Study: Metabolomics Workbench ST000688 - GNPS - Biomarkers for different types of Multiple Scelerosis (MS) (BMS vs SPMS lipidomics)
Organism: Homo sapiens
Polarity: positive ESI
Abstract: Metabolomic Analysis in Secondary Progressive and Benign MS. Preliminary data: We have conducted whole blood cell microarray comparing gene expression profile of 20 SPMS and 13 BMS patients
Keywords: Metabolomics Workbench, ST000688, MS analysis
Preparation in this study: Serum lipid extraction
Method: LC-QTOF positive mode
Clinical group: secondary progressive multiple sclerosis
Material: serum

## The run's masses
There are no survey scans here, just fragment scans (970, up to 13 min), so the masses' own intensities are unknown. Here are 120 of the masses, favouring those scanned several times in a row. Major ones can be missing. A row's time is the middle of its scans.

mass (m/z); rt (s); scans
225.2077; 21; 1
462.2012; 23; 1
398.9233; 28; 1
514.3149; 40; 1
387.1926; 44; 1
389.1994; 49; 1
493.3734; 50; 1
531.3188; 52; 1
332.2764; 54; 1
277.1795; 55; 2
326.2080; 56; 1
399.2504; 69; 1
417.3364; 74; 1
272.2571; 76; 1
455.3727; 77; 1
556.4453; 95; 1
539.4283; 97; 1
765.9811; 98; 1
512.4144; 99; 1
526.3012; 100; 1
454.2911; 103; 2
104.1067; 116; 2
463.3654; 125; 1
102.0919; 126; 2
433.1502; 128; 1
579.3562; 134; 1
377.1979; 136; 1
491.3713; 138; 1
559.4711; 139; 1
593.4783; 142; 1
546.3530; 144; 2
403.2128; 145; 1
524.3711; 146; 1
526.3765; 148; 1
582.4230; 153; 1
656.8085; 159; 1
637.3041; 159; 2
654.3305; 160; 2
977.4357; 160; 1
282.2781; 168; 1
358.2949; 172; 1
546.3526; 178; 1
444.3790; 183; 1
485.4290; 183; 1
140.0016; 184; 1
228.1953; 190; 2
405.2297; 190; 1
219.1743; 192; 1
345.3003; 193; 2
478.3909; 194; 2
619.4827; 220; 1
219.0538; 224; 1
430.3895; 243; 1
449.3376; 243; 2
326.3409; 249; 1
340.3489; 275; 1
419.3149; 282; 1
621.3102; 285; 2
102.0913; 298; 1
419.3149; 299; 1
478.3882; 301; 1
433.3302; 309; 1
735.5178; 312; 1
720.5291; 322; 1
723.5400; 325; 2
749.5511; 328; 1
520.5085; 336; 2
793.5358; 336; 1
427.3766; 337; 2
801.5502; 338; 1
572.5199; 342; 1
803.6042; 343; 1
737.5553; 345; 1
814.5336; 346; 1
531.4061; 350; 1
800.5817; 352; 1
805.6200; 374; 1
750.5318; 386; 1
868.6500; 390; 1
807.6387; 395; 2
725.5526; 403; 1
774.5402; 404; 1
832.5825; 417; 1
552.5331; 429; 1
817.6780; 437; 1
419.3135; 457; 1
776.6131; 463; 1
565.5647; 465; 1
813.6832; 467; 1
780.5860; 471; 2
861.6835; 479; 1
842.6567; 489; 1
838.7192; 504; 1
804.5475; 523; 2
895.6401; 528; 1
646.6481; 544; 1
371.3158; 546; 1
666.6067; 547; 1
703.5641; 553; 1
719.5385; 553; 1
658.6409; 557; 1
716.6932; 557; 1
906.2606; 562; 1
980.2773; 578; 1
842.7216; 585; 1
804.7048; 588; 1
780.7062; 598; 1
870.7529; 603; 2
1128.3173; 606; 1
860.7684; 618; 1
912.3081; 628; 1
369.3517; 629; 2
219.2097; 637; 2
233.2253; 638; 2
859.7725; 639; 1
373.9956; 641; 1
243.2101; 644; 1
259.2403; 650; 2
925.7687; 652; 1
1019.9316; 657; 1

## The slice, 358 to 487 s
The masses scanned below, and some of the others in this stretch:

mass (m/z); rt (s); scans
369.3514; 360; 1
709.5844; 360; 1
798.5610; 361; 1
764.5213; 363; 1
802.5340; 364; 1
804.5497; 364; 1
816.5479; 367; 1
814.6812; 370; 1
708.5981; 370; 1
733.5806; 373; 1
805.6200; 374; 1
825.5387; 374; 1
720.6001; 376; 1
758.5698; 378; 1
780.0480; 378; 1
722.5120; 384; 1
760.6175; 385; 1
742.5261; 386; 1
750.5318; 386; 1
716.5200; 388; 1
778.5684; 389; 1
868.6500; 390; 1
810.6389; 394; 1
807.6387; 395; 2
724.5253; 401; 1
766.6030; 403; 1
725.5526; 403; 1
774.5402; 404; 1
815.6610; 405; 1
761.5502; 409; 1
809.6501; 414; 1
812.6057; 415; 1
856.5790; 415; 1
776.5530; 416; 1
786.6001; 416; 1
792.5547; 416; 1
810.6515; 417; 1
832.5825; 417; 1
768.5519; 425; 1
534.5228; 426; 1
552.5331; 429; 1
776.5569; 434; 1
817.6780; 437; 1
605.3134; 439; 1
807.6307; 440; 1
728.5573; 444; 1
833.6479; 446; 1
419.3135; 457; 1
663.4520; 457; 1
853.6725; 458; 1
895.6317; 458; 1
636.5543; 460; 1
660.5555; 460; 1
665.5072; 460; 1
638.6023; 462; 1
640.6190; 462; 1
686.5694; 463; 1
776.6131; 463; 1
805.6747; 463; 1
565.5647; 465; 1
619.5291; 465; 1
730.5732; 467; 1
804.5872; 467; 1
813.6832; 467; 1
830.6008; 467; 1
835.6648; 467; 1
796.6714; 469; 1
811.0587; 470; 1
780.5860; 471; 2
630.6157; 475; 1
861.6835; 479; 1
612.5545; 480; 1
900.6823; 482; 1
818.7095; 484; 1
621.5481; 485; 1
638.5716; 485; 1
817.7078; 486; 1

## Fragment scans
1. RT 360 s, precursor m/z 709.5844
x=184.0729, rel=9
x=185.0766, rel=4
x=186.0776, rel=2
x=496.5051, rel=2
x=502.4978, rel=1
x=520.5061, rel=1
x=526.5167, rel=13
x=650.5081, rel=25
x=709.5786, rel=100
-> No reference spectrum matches. Formula candidates: C38H82N2O7P+ 0.12.

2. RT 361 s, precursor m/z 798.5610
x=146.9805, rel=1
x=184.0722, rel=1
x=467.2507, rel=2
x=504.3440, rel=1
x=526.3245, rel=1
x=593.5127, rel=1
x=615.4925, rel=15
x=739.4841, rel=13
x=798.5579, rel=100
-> Likely the lipid PC 34:1;O (C42H82NO9P, [M+Na]+).
Peak formulas, by exact mass:
798.5579: C42H82NNaO9P+ precursor
739.4841: C39H73NaO9P+ (C3H9N lost)
526.3245: C26H50NNaO6P+
467.2507: C23H41NaO6P+
146.9805: C2H5NaO4P+

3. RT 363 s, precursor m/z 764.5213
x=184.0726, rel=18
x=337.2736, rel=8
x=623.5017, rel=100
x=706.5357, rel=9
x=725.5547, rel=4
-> The ion is C43H75NO8P+.

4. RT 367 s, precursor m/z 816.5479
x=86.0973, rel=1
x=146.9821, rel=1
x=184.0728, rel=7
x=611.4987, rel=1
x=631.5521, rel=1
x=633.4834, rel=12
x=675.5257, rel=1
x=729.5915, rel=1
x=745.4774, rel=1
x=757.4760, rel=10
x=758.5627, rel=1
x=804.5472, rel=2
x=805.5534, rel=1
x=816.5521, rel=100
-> Best ion formula, uncertain: C45H80NNaO8P+. Class: Glycerophospholipids.
Peak formulas, by exact mass:
816.5521: C45H80NNaO8P+ precursor
757.4760: C42H71NaO8P+ (C3H9N lost)
745.4774: C41H71NaO8P+ (C4H9N lost)
146.9821: C2H5NaO4P+
86.0973: C5H12N+

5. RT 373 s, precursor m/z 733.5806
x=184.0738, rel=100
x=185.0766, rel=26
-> A weak lead: SM 35:1;O3, C40H81N2O7P, [M+H]+.
Peak formulas, by exact mass:
184.0738: C5H15NO4P+

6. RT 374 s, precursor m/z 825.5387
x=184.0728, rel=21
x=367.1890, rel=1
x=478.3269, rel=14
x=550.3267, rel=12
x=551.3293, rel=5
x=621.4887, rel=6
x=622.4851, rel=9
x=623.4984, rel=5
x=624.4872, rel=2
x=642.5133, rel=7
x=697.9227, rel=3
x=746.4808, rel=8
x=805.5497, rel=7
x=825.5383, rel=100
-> A weak lead: PS 38:6, C44H74NO10P, [M+NH4]+.
Peak formulas, by exact mass:
825.5383: C44H78N2O10P+ precursor
550.3267: C30H49NO6P+
478.3269: C24H49NO6P+
184.0728: C5H15NO4P+

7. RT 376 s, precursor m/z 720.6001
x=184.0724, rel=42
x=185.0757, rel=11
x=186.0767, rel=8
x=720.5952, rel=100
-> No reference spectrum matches. Formula candidates: C39H83N3O6P+ 0.55. The first would be C39H82N3O6P as [M+H]+.

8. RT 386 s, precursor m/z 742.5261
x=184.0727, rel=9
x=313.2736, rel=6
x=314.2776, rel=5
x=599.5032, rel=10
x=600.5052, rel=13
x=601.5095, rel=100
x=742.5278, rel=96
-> The ion is C41H75NO8P+. Class: Glycerophospholipids. The selected precursor is its M+2 isotope peak.

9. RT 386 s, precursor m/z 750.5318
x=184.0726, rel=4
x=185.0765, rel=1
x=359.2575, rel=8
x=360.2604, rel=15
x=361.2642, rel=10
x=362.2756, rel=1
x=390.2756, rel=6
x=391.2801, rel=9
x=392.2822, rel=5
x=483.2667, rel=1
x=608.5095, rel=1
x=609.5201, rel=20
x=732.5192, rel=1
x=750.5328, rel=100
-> Best ion formula, uncertain: C43H75NO7P+. Class: Glycerophospholipids. The selected precursor is its M+2 isotope peak.

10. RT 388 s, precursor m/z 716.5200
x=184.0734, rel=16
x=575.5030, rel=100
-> Best ion formula, uncertain: C39H75NO8P+. Class: Glycerophospholipids.
Peak formulas, by exact mass:
575.5030: C37H67O4+
184.0734: C5H15NO4P+

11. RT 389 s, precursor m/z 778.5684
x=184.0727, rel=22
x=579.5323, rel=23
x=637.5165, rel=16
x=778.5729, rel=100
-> Likely formula C45H80NO7P ([M+H]+, ion C45H81NO7P+).
Peak formulas, by exact mass:
778.5729: C45H81NO7P+ precursor
579.5323: C37H71O4+
184.0727: C5H15NO4P+

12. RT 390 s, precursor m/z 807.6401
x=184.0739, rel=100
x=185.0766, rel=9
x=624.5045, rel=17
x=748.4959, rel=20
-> A weak lead: SM 42:5;O2, C47H87N2O6P, [M+H]+.
Peak formulas, by exact mass:
184.0739: C5H15NO4P+

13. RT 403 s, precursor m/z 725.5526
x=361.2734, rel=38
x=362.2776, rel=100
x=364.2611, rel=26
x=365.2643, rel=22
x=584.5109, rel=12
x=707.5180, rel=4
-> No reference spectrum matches. Formula candidates: C39H79N2NaO6P+ 0.09.

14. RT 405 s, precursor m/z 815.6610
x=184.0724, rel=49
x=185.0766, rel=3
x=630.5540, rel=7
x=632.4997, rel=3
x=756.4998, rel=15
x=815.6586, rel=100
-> Likely formula C46H88NO7P ([M+NH4]+, ion C46H92N2O7P+).
Peak formulas, by exact mass:
815.6586: C46H92N2O7P+ precursor
632.4997: C35H71NO6P+
184.0724: C5H15NO4P+

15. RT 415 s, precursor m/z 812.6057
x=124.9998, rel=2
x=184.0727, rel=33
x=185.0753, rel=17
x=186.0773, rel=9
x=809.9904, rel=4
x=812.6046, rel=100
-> Likely the lipid PC 38:4 (C46H84NO8P, [M+H]+). The selected precursor is its M+2 isotope peak.

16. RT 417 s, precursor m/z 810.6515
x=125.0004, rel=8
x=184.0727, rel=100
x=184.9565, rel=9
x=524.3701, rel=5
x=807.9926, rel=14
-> A weak lead: SM 42:4;O2, C47H89N2O6P, [M+H]+. The selected precursor is its M+1 isotope peak.

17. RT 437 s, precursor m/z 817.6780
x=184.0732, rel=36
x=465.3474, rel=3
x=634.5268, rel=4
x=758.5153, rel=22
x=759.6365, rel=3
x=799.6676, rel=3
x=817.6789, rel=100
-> Likely the lipid SM 41:1;O3 (C46H93N2O7P, [M+H]+).
Peak formulas, by exact mass:
817.6789: C46H94N2O7P+ precursor
799.6676: C46H92N2O6P+ (H2O lost)
759.6365: C43H88N2O6P+ (C3H6O lost)
465.3474: C23H50N2O5P+
184.0732: C5H15NO4P+

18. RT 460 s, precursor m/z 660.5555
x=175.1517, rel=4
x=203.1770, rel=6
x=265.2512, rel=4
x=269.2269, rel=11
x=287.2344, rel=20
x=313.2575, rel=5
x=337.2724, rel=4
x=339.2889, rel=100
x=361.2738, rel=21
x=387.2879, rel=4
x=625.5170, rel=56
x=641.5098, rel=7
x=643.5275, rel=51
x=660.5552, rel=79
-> Lipid: DG 18:1_20:4 (C41H70O5, [M+NH4]+). Chain lengths come from the fragments; sn-positions and double-bond positions are open.
Peak formulas, by exact mass:
660.5552: C41H74NO5+ precursor
643.5275: C41H71O5+ (NH3 lost)
625.5170: C41H69O4+ (H2O + NH3 lost)
387.2879: C25H39O3+
361.2738: C23H37O3+
339.2889: C21H39O3+
337.2724: C21H37O3+
269.2269: C20H29+
265.2512: C18H33O+

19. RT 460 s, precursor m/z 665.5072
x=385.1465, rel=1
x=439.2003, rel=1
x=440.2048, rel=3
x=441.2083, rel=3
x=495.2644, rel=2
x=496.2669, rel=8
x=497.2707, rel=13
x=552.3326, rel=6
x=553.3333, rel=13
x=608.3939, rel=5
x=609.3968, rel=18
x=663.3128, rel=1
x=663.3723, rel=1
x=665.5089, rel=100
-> Elutes with scan 18, and the two masses fit one molecule, C41H70O5, as [M+NH4]+ there and [M+Na]+ here. The ion is then C41H70NaO5+.

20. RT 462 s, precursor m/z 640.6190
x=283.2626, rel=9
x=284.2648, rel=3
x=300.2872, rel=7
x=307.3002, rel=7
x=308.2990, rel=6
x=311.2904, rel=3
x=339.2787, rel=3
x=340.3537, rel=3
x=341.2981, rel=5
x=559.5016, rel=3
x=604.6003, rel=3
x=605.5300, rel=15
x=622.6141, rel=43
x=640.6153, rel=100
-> Likely inorganic or metal-containing ion.

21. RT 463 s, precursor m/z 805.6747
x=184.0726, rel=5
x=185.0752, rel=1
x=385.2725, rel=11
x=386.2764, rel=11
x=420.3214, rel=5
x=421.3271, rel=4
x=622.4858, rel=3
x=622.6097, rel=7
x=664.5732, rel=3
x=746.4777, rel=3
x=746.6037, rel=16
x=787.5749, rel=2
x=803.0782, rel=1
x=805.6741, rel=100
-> A weak lead: SM 40:0;O3, C45H93N2O7P, [M+H]+. This scan alone may not settle the call.
Peak formulas, by exact mass:
805.6741: C45H94N2O7P+ precursor
746.6037: C42H85NO7P+ (C3H9N lost)
622.6097: C40H80NO3+
420.3214: C22H47NO4P+
184.0726: C5H15NO4P+

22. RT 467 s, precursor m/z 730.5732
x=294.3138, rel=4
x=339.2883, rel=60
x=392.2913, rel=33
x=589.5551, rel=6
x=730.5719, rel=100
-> A weak lead: PE O-36:2, C41H80NO7P, [M+H]+.
Peak formulas, by exact mass:
730.5719: C41H81NO7P+ precursor
589.5551: C39H73O3+
392.2913: C20H43NO4P+
339.2883: C21H39O3+
294.3138: C20H40N+

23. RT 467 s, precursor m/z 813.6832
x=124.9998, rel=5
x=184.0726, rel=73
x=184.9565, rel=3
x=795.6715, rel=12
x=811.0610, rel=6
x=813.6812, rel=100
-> [M+H]+ of SM 42:2;O2, C47H93N2O6P (rule-based lipid annotation). Sum composition; the individual chains are not resolved.
Peak formulas, by exact mass:
813.6812: C47H94N2O6P+ precursor
795.6715: C47H92N2O5P+ (H2O lost)
184.0726: C5H15NO4P+
124.9998: C2H6O4P+

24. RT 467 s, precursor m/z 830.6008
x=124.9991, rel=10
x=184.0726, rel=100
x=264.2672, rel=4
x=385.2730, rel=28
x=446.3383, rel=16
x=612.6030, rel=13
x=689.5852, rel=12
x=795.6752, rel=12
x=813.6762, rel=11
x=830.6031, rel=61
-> Best ion formula, uncertain: C49H85NO7P+.
Peak formulas, by exact mass:
830.6031: C49H85NO7P+ precursor
689.5852: C47H77O3+
264.2672: C18H34N+
184.0726: C5H15NO4P+
124.9991: C2H6O4P+

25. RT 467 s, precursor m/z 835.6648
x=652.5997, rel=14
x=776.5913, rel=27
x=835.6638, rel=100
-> Appears at about the same time as scan 23, and together they fit one molecule, C47H93N2O6P, as [M+H]+ there and [M+Na]+ here. Likely the lipid SM 42:2;O2 (C47H93N2O6P, [M+Na]+).
Peak formulas, by exact mass:
835.6638: C47H93N2NaO6P+ precursor
776.5913: C44H84NNaO6P+ (C3H9N lost)

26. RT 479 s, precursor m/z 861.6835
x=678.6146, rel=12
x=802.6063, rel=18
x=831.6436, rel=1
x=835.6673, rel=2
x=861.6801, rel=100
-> A weak lead: SM 44:3;O2, C49H95N2O6P, [M+Na]+. Another ion of the same compound would help confirm this.
Peak formulas, by exact mass:
861.6801: C49H95N2NaO6P+ precursor
802.6063: C46H86NNaO6P+ (C3H9N lost)

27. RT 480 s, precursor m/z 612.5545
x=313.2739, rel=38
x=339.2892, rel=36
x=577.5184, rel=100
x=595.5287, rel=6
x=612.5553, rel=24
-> diacylglycerol; DG 16:0_18:1; C37H70O5; [M+NH4]+. Chain lengths come from the fragments; sn-positions and double-bond positions are open.
Peak formulas, by exact mass:
612.5553: C37H74NO5+ precursor
595.5287: C37H71O5+ (NH3 lost)
577.5184: C37H69O4+ (H2O + NH3 lost)
339.2892: C21H39O3+
313.2739: C19H37O3+

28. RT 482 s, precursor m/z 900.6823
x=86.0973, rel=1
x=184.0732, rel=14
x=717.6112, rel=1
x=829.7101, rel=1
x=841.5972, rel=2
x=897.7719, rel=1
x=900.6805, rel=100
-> Likely formula C54H94NO7P ([M+H]+, ion C54H95NO7P+).
Peak formulas, by exact mass:
900.6805: C54H95NO7P+ precursor
184.0732: C5H15NO4P+
86.0973: C5H12N+

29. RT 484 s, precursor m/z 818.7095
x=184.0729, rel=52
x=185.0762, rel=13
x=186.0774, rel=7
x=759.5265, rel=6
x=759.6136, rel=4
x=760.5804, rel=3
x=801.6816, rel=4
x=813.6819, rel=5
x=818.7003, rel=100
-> Likely the lipid SM 41:1;O2 (C46H93N2O6P, [M+NH4]+). Another ion of the same compound would help confirm this.
Peak formulas, by exact mass:
801.6816: C46H94N2O6P+ (NH3 lost)
184.0729: C5H15NO4P+

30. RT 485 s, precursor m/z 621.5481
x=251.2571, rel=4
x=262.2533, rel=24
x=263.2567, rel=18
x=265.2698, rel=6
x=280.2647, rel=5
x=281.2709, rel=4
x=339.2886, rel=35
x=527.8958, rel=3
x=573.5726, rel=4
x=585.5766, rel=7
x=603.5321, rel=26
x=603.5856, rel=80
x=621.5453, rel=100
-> Best ion formula, uncertain: C39H73O5+.

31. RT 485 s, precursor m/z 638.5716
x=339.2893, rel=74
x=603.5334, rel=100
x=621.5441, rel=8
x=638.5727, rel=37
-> DG 18:1_18:1, C39H72O5, [M+NH4]+; diacylglycerol by its class-specific fragments. Double-bond positions are not determined.
Peak formulas, by exact mass:
638.5727: C39H76NO5+ precursor
621.5441: C39H73O5+ (NH3 lost)
603.5334: C39H71O4+ (H2O + NH3 lost)
339.2893: C21H39O3+

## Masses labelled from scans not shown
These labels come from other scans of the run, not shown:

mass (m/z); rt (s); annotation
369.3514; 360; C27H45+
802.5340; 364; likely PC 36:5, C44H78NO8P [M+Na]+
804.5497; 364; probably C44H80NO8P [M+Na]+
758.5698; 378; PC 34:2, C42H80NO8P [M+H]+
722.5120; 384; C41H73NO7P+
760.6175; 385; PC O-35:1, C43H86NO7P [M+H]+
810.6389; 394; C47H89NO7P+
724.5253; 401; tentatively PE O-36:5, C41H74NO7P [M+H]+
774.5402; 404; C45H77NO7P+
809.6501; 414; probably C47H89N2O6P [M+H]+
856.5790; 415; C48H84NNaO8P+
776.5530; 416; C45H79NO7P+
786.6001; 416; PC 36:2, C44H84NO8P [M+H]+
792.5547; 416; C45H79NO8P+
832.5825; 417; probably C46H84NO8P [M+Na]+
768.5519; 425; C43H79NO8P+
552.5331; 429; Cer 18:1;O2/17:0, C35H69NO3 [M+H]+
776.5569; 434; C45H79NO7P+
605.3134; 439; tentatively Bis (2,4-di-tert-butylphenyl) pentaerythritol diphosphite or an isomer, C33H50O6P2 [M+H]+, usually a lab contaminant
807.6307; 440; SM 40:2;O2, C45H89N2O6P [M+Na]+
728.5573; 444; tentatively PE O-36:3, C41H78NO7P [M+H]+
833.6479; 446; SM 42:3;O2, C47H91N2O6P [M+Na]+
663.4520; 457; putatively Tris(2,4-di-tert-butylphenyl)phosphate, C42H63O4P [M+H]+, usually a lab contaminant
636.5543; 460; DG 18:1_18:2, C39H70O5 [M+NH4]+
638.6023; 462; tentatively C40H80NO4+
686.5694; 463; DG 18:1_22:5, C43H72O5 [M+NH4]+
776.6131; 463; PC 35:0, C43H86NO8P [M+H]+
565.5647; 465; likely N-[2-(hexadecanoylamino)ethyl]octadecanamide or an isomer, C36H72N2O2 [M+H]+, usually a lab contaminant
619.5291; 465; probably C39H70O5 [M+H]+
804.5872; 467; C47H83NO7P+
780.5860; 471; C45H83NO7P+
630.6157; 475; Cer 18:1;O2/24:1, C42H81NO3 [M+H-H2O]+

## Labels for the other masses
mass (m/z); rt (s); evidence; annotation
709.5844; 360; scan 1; unknown
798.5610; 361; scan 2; likely PC 34:1;O, C42H82NO9P [M+Na]+
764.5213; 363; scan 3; probably C43H75NO8P+
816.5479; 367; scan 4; tentatively C45H80NNaO8P+
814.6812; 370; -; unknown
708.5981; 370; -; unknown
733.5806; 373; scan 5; tentatively SM 35:1;O3, C40H81N2O7P [M+H]+
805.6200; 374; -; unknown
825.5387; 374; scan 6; tentatively PS 38:6, C44H74NO10P [M+NH4]+
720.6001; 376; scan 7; unknown
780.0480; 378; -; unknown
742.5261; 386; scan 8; perhaps an isotope peak of C41H75NO8P+
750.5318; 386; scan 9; perhaps an isotope peak of C43H75NO7P+
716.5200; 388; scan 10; tentatively C39H75NO8P+
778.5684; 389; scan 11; probably C45H80NO7P [M+H]+
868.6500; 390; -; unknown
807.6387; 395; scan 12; tentatively SM 42:5;O2, C47H87N2O6P [M+H]+
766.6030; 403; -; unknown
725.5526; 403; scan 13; unknown
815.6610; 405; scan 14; probably C46H88NO7P [M+NH4]+
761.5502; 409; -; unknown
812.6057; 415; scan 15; perhaps an isotope peak of C46H85NO8P+
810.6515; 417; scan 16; perhaps an isotope peak of C47H90N2O6P+
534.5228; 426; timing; probably [M+H-H2O]+ of the molecule that gives 552.5331 (Cer 18:1;O2/17:0)
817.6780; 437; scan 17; likely SM 41:1;O3, C46H93N2O7P [M+H]+
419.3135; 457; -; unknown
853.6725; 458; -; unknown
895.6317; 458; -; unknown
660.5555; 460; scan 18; DG 18:1_20:4, C41H70O5 [M+NH4]+
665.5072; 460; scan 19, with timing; probably [M+Na]+ of the molecule that gives 660.5555 (DG 18:1_20:4)
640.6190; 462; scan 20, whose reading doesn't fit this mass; unknown
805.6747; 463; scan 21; tentatively SM 40:0;O3, C45H93N2O7P [M+H]+
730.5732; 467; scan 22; tentatively PE O-36:2, C41H80NO7P [M+H]+
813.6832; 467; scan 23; SM 42:2;O2, C47H93N2O6P [M+H]+
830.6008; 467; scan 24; tentatively C49H85NO7P+
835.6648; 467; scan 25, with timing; probably [M+Na]+ of the molecule that gives 813.6832 (SM 42:2;O2)
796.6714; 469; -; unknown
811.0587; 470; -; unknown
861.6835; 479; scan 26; tentatively SM 44:3;O2, C49H95N2O6P [M+Na]+
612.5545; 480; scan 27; DG 16:0_18:1, C37H70O5 [M+NH4]+
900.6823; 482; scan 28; probably C54H94NO7P [M+H]+
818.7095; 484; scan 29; likely SM 41:1;O2, C46H93N2O6P [M+NH4]+
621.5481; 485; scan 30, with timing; probably [M+H]+ of the molecule that gives 638.5716 (DG 18:1_18:1)
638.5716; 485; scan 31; DG 18:1_18:1, C39H72O5 [M+NH4]+
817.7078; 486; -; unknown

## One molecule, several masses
- At 429 s, 2 masses probably come from one molecule, Cer 18:1;O2/17:0 (C35H69NO3): 552.5331 [M+H]+ and 534.5228 [M+H-H2O]+.
- At 460 s, 2 masses probably come from one molecule, DG 18:1_20:4 (C41H70O5): 660.5555 [M+NH4]+ and 665.5072 [M+Na]+.
- At 467 s, 2 masses probably come from one molecule, SM 42:2;O2 (C47H93N2O6P): 813.6832 [M+H]+ and 835.6648 [M+Na]+.
- At 485 s, 2 masses probably come from one molecule, DG 18:1_18:1 (C39H72O5): 638.5716 [M+NH4]+ and 621.5481 [M+H]+.